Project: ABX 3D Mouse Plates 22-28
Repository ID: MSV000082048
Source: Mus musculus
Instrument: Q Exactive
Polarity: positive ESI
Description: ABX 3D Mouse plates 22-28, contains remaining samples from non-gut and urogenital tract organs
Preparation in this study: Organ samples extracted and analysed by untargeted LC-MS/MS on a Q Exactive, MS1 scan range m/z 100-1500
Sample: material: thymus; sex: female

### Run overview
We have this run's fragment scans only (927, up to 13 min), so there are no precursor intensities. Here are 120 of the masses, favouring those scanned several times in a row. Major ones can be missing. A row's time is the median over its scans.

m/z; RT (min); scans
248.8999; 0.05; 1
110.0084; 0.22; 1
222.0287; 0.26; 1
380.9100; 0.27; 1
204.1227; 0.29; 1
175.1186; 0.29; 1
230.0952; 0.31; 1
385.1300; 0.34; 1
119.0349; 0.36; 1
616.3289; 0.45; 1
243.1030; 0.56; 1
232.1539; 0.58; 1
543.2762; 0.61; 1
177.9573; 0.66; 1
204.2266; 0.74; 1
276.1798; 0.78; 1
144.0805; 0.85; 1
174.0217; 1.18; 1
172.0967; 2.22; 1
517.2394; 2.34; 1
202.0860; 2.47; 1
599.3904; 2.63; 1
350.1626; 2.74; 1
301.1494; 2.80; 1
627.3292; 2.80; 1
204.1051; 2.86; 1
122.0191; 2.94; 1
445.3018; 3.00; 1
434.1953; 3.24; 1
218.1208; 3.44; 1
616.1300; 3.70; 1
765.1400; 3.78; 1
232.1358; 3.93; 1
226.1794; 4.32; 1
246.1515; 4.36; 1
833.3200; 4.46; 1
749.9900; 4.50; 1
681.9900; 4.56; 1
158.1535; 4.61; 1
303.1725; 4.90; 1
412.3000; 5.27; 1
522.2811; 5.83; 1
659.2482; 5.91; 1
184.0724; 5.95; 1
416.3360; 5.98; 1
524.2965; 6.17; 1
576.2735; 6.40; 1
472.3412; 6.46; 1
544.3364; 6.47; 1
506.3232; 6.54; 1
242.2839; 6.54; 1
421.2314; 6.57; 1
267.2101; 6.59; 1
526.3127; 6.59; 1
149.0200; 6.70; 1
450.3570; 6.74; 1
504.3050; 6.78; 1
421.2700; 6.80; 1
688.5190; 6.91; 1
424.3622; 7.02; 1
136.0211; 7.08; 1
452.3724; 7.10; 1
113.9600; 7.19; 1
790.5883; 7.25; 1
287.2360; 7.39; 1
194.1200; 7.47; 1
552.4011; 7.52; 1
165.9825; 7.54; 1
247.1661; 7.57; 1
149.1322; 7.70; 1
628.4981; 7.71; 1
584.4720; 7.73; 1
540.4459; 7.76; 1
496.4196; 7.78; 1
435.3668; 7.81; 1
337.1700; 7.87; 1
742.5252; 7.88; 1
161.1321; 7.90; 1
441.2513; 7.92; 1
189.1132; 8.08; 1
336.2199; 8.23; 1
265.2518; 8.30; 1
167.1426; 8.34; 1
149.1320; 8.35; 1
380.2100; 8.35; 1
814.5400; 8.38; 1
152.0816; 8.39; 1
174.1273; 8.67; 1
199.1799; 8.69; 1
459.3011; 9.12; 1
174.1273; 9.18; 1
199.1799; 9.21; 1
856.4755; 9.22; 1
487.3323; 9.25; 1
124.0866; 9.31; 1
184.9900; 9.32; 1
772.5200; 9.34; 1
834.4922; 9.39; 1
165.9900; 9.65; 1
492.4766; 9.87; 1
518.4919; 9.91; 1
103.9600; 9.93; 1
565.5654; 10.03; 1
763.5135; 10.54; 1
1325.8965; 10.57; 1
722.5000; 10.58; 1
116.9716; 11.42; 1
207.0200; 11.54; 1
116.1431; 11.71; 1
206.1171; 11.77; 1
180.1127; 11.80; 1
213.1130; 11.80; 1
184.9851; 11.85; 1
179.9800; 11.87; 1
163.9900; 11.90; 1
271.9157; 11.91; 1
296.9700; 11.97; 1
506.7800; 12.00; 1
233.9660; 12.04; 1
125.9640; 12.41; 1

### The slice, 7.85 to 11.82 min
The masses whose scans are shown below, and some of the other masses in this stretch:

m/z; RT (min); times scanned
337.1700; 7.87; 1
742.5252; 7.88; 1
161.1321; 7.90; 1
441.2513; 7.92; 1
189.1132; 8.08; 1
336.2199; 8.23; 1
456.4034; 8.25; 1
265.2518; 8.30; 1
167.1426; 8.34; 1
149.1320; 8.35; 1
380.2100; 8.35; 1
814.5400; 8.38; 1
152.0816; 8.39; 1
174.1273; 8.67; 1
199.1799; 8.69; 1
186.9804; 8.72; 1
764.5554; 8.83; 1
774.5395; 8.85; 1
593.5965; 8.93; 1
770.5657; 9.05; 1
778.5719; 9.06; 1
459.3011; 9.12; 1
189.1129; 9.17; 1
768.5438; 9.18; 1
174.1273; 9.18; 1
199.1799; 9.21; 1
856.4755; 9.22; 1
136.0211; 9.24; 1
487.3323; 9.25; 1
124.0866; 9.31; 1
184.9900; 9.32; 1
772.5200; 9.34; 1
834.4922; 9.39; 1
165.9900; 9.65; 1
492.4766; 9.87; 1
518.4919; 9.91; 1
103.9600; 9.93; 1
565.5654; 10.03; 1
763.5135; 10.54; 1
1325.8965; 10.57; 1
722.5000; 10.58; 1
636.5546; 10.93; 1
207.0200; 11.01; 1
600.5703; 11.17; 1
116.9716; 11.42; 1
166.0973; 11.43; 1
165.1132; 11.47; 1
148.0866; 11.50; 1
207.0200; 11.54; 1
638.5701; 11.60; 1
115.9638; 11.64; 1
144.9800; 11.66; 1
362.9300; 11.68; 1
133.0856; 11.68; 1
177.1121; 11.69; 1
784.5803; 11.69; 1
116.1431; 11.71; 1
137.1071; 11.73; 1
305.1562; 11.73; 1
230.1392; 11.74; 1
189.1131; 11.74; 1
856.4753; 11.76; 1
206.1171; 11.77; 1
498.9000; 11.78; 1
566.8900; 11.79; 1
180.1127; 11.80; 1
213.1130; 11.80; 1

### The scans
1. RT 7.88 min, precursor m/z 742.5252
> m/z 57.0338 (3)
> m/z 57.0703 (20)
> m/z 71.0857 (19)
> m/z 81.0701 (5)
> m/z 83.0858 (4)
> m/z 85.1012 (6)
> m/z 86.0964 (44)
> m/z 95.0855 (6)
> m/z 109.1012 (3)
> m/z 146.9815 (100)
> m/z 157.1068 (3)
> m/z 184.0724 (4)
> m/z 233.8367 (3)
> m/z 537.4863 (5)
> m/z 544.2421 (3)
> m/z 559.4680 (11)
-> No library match. Formula: undetermined. Small ions: 95.0855 C7H11+, 86.0964 C5H12N+, 85.1012 C6H13+, 71.0857 C5H11+, 57.0703 C4H9+.

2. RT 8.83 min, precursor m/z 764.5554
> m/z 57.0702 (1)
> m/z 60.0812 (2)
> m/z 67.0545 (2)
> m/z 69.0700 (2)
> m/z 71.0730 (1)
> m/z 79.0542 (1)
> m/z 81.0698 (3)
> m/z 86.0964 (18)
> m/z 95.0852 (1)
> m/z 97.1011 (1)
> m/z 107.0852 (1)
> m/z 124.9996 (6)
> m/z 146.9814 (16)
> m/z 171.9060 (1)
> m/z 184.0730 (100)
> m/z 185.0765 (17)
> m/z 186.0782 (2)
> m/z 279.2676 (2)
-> Likely the lipid PC O-36:6 (C44H78NO7P, [M+H]+).
Peak assignments: 184.0730 C5H15NO4P+ | 124.9996 C2H6O4P+ | 86.0964 C5H12N+

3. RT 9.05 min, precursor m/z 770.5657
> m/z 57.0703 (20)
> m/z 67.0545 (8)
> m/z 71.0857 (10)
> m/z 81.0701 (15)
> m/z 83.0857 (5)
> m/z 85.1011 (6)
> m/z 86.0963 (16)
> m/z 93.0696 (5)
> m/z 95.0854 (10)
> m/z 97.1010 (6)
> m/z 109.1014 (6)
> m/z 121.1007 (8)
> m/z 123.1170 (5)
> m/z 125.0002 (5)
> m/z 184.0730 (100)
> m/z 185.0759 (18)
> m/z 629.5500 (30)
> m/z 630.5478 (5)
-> The ion is best explained as C43H81NO8P+.
Peak assignments: 629.5500 C41H73O4+ (loss of C2H8NO4P) | 184.0730 C5H15NO4P+ | 125.0002 C2H6O4P+ | 123.1170 C9H15+ | 121.1007 C9H13+ | 109.1014 C8H13+ | 97.1010 C7H13+ | 95.0854 C7H11+ | 93.0696 C7H9+ | 86.0963 C5H12N+ | 85.1011 C6H13+ | 83.0857 C6H11+ | 81.0701 C6H9+ | 71.0857 C5H11+ | 67.0545 C5H7+ | 57.0703 C4H9+

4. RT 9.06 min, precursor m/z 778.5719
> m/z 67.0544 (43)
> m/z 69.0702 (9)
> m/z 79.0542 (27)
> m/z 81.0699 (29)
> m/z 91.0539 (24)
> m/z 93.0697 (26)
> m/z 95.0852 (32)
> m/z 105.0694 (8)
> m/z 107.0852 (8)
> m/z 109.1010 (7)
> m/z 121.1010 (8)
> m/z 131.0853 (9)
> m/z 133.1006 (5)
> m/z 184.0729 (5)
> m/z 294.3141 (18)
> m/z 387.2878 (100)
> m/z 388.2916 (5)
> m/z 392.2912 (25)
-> C45H81NO7P+; most likely C45H80NO7P as [M+H]+. No structure assigned. Likely class: Glycerophospholipids.
Peak assignments: 392.2912 C20H43NO4P+ | 387.2878 C25H39O3+ | 294.3141 C20H40N+ | 184.0729 C5H15NO4P+ | 133.1006 C10H13+ | 131.0853 C10H11+ | 121.1010 C9H13+ | 109.1010 C8H13+ | 107.0852 C8H11+ | 105.0694 C8H9+ | 95.0852 C7H11+ | 93.0697 C7H9+ | 91.0539 C7H7+ | 81.0699 C6H9+ | 79.0542 C6H7+ | 69.0702 C5H9+ | 67.0544 C5H7+

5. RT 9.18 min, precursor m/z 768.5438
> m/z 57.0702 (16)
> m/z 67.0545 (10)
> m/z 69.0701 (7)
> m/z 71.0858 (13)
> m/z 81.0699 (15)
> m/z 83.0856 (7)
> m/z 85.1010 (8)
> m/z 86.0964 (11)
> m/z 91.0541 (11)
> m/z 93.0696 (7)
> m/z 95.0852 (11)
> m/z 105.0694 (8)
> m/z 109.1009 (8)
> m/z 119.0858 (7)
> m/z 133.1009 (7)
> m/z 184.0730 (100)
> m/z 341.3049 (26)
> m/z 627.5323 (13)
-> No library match. Formula: undetermined. Small ions: 133.1009 C10H13+, 119.0858 C9H11+, 109.1009 C8H13+, 105.0694 C8H9+, 95.0852 C7H11+, 93.0696 C7H9+, 91.0541 C7H7+, 86.0964 C5H12N+, 85.1010 C6H13+, 83.0856 C6H11+, 81.0699 C6H9+, 71.0858 C5H11+, 69.0701 C5H9+, 67.0545 C5H7+, 57.0702 C4H9+.

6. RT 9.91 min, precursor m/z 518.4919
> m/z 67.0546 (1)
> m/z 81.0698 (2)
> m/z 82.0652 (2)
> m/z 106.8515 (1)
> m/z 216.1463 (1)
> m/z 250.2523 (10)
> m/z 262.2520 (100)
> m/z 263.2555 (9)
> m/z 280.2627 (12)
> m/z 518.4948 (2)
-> Composition C34H64NO2+; not identified further. Likely class: Sphingolipids.
Peak assignments: 518.4948 C34H64NO2+ (precursor) | 280.2627 C18H34NO+ | 262.2520 C18H32N+ | 250.2523 C17H32N+

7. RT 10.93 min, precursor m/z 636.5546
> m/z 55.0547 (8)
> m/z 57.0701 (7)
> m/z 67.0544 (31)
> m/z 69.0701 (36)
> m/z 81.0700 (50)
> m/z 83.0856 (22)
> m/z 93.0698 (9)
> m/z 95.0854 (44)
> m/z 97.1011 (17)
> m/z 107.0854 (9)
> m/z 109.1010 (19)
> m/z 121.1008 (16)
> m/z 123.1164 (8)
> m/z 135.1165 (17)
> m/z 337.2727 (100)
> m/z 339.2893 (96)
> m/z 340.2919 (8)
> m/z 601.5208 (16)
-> Lipid: DG 18:1_18:2 (C39H70O5, [M+NH4]+).
Peak assignments: 339.2893 C21H39O3+ | 337.2727 C21H37O3+ | 135.1165 C10H15+ | 123.1164 C9H15+ | 121.1008 C9H13+ | 109.1010 C8H13+ | 107.0854 C8H11+ | 97.1011 C7H13+ | 95.0854 C7H11+ | 93.0698 C7H9+ | 83.0856 C6H11+ | 81.0700 C6H9+ | 69.0701 C5H9+ | 67.0544 C5H7+ | 57.0701 C4H9+ | 55.0547 C4H7+

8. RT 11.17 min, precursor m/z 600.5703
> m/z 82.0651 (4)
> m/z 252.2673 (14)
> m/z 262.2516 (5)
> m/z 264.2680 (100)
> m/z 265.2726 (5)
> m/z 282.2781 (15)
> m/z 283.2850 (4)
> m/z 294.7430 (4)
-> ceramide; Cer 18:1;O2/22:2; C40H75NO3; [M+H-H2O]+.
Peak assignments: 282.2781 C18H36NO+ | 264.2680 C18H34N+ | 262.2516 C18H32N+ | 252.2673 C17H34N+

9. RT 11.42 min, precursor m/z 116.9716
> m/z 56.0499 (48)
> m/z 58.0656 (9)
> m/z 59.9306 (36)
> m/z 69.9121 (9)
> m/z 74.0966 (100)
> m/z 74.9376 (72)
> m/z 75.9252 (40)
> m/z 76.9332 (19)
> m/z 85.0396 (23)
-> Reads as inorganic or metal-containing ion.

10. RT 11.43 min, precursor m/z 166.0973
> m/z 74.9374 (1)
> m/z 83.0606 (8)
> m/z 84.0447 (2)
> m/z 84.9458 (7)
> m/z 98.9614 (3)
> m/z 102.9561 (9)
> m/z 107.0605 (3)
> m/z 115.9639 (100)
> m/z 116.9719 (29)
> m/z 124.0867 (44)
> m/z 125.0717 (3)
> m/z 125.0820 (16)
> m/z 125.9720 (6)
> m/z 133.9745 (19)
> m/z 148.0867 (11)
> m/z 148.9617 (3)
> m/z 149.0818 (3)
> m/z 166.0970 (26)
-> Composition C8H12N3O+; not identified further. A better scan would help confirm this. Some main peaks are unassigned, so the spectrum may be mixed.

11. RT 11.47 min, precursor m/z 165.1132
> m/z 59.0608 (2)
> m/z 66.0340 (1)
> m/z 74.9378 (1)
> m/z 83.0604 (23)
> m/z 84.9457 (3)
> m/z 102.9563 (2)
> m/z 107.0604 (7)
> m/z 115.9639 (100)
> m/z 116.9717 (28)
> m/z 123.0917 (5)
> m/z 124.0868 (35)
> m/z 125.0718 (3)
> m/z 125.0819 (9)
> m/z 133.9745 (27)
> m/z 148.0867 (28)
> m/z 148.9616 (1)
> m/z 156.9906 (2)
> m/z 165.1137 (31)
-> Best ion formula, uncertain: C8H13N4+. A better scan would help confirm this. Some main peaks are unassigned, so the spectrum may be mixed.

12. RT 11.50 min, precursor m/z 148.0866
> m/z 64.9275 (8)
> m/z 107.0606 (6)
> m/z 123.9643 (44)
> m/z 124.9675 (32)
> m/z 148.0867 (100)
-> Best ion formula, uncertain: C8H10N3+.

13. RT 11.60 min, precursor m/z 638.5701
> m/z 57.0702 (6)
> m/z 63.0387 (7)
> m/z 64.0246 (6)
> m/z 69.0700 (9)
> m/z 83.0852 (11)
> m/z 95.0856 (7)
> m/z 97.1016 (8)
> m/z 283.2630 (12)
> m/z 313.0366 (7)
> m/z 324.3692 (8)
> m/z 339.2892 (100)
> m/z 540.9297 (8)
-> C39H76NO5+; most likely C39H72O5 as [M+NH4]+. No structure assigned. Likely class: Glycerolipids.
Peak assignments: 339.2892 C21H39O3+ | 283.2630 C18H35O2+ | 97.1016 C7H13+ | 95.0856 C7H11+ | 83.0852 C6H11+ | 69.0700 C5H9+ | 57.0702 C4H9+

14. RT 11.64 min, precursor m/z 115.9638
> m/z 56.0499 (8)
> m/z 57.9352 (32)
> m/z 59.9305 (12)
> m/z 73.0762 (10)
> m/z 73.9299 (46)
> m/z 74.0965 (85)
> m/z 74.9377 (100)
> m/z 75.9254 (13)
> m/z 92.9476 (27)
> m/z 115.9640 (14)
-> Reads as inorganic or metal-containing ion.

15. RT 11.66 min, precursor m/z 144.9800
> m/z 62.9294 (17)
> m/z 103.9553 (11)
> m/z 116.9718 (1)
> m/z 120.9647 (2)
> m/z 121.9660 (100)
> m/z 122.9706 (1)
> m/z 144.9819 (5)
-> Reads as inorganic or metal-containing ion. A better scan would help confirm this.

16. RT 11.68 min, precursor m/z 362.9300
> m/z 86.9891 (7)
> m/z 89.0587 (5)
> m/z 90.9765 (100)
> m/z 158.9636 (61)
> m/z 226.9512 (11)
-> Reads as salt cluster ion.

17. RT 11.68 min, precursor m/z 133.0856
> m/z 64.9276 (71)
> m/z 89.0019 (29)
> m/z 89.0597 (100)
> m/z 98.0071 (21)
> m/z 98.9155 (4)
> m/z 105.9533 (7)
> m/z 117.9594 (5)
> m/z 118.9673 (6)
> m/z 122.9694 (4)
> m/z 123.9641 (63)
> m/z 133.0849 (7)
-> Tentatively Paraldehyde, CC1OC(C)OC(C)O1 (C6H12O3, [M+H]+). Some main peaks are unassigned, so the spectrum may be mixed.

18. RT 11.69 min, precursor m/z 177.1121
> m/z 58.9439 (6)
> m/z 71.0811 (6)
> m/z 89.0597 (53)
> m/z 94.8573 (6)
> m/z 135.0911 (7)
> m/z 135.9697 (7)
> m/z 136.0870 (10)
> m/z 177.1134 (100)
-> Possibly a dimer of the ion at 89.0597. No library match. Formula candidates: C8H17O4+ 0.09. Small ions: 136.0870 C7H10N3+, 135.0911 C8H11N2+, 89.0597 C4H9O2+. Possible markers: 89.0597 (polyethylene glycol unit).

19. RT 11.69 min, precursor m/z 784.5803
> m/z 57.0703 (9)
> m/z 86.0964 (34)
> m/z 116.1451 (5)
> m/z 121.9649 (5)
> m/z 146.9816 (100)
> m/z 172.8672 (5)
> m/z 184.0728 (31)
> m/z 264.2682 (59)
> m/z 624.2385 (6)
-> Likely the lipid PC 34:0 (C42H84NO8P, [M+Na]+).
Peak assignments: 264.2682 C18H34N+ | 146.9816 C2H5NaO4P+ | 86.0964 C5H12N+ | 57.0703 C4H9+

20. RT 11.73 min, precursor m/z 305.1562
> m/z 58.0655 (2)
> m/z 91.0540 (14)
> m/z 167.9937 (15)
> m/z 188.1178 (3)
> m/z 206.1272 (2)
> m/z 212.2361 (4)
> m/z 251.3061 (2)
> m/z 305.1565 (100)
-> Composition C12H26NaO7+; not identified further. Another ion of the same compound would help confirm this.

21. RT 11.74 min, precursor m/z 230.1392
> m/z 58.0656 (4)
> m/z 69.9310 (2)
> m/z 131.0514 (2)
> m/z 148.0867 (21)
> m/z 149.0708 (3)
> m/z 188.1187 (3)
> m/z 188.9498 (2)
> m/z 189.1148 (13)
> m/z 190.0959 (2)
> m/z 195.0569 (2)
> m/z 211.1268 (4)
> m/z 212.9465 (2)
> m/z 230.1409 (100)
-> Best ion formula, uncertain: C12H16N5+.
Peak assignments: 230.1409 C12H16N5+ (precursor) | 188.1187 C11H14N3+ (loss of CH2N2) | 148.0867 C8H10N3+ (loss of C4H6N2) | 58.0656 C3H8N+ (loss of C9H8N4)

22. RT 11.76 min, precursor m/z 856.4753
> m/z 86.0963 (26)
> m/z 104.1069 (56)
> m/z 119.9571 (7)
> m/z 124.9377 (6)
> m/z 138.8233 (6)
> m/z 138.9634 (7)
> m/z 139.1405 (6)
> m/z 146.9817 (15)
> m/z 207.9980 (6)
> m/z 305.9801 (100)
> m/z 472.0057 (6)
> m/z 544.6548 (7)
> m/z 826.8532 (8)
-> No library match. Formula: undetermined. Small ions: 104.1069 C5H14NO+, 86.0963 C5H12N+. Possible markers: 104.1069 (choline), 86.0963 (leucine or isoleucine immonium).

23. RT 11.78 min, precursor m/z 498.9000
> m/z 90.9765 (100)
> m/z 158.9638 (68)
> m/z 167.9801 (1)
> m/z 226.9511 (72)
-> Reads as salt cluster ion.

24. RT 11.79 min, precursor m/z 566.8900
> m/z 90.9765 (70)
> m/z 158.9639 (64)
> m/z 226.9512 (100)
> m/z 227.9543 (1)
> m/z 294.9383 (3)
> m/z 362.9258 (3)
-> Reads as salt cluster ion.

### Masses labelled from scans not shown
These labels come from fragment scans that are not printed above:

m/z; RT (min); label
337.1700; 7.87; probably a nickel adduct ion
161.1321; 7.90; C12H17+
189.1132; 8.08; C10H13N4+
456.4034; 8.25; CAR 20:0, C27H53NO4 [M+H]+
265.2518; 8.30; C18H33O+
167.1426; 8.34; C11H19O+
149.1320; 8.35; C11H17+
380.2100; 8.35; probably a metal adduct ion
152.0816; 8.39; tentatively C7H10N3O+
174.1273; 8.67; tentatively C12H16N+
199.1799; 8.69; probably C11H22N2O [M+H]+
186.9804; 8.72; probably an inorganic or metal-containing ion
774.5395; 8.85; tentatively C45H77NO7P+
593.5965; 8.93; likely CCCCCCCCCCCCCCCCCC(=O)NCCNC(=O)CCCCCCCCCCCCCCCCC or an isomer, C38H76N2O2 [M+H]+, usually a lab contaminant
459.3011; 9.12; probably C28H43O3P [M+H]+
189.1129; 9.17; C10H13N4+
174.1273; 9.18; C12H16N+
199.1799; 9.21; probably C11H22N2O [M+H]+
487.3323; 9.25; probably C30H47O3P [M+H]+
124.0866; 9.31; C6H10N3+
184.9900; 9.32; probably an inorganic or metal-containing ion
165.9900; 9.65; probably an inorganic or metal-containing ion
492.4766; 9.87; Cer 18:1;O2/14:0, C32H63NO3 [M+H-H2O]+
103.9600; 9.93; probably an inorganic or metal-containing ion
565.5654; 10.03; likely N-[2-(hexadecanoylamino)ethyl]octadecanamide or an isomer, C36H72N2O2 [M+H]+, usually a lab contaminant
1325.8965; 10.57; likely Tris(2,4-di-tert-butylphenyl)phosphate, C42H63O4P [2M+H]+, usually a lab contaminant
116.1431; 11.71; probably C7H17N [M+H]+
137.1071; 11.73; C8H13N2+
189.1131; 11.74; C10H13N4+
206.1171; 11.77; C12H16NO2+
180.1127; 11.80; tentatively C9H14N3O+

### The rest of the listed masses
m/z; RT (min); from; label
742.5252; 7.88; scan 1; not assigned
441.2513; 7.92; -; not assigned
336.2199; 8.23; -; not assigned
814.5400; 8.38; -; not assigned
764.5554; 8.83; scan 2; likely PC O-36:6, C44H78NO7P [M+H]+
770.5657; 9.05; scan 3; C43H81NO8P+
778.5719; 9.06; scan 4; probably C45H80NO7P [M+H]+
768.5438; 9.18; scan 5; not assigned
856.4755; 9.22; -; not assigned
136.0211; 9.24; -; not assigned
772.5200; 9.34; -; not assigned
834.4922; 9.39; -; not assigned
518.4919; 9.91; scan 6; C34H64NO2+
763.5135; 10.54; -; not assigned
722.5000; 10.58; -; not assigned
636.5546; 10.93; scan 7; DG 18:1_18:2, C39H70O5 [M+NH4]+
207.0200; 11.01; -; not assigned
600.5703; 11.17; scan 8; Cer 18:1;O2/22:2, C40H75NO3 [M+H-H2O]+
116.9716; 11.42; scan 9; probably an inorganic or metal-containing ion
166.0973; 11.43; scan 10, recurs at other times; probably C8H12N3O+ (the spectrum may be mixed) (perhaps background, or a peak's tail)
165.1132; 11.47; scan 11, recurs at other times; tentatively C8H13N4+ (the spectrum may be mixed) (perhaps background, or a peak's tail)
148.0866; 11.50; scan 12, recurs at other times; tentatively C8H10N3+ (perhaps background, or a peak's tail)
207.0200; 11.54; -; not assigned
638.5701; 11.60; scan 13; probably C39H72O5 [M+NH4]+
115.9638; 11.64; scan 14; probably an inorganic or metal-containing ion
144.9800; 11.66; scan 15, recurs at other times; probably an inorganic or metal-containing ion (perhaps background, or a peak's tail)
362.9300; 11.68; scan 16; probably a salt cluster ion
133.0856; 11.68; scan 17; tentatively Paraldehyde, C6H12O3 [M+H]+ (the spectrum may be mixed)
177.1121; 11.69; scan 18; not assigned
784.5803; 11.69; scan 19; likely PC 34:0, C42H84NO8P [M+Na]+
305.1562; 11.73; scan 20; probably C12H26NaO7+
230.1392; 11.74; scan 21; tentatively C12H16N5+
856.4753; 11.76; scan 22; not assigned
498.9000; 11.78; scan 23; probably a salt cluster ion
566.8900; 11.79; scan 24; probably a salt cluster ion
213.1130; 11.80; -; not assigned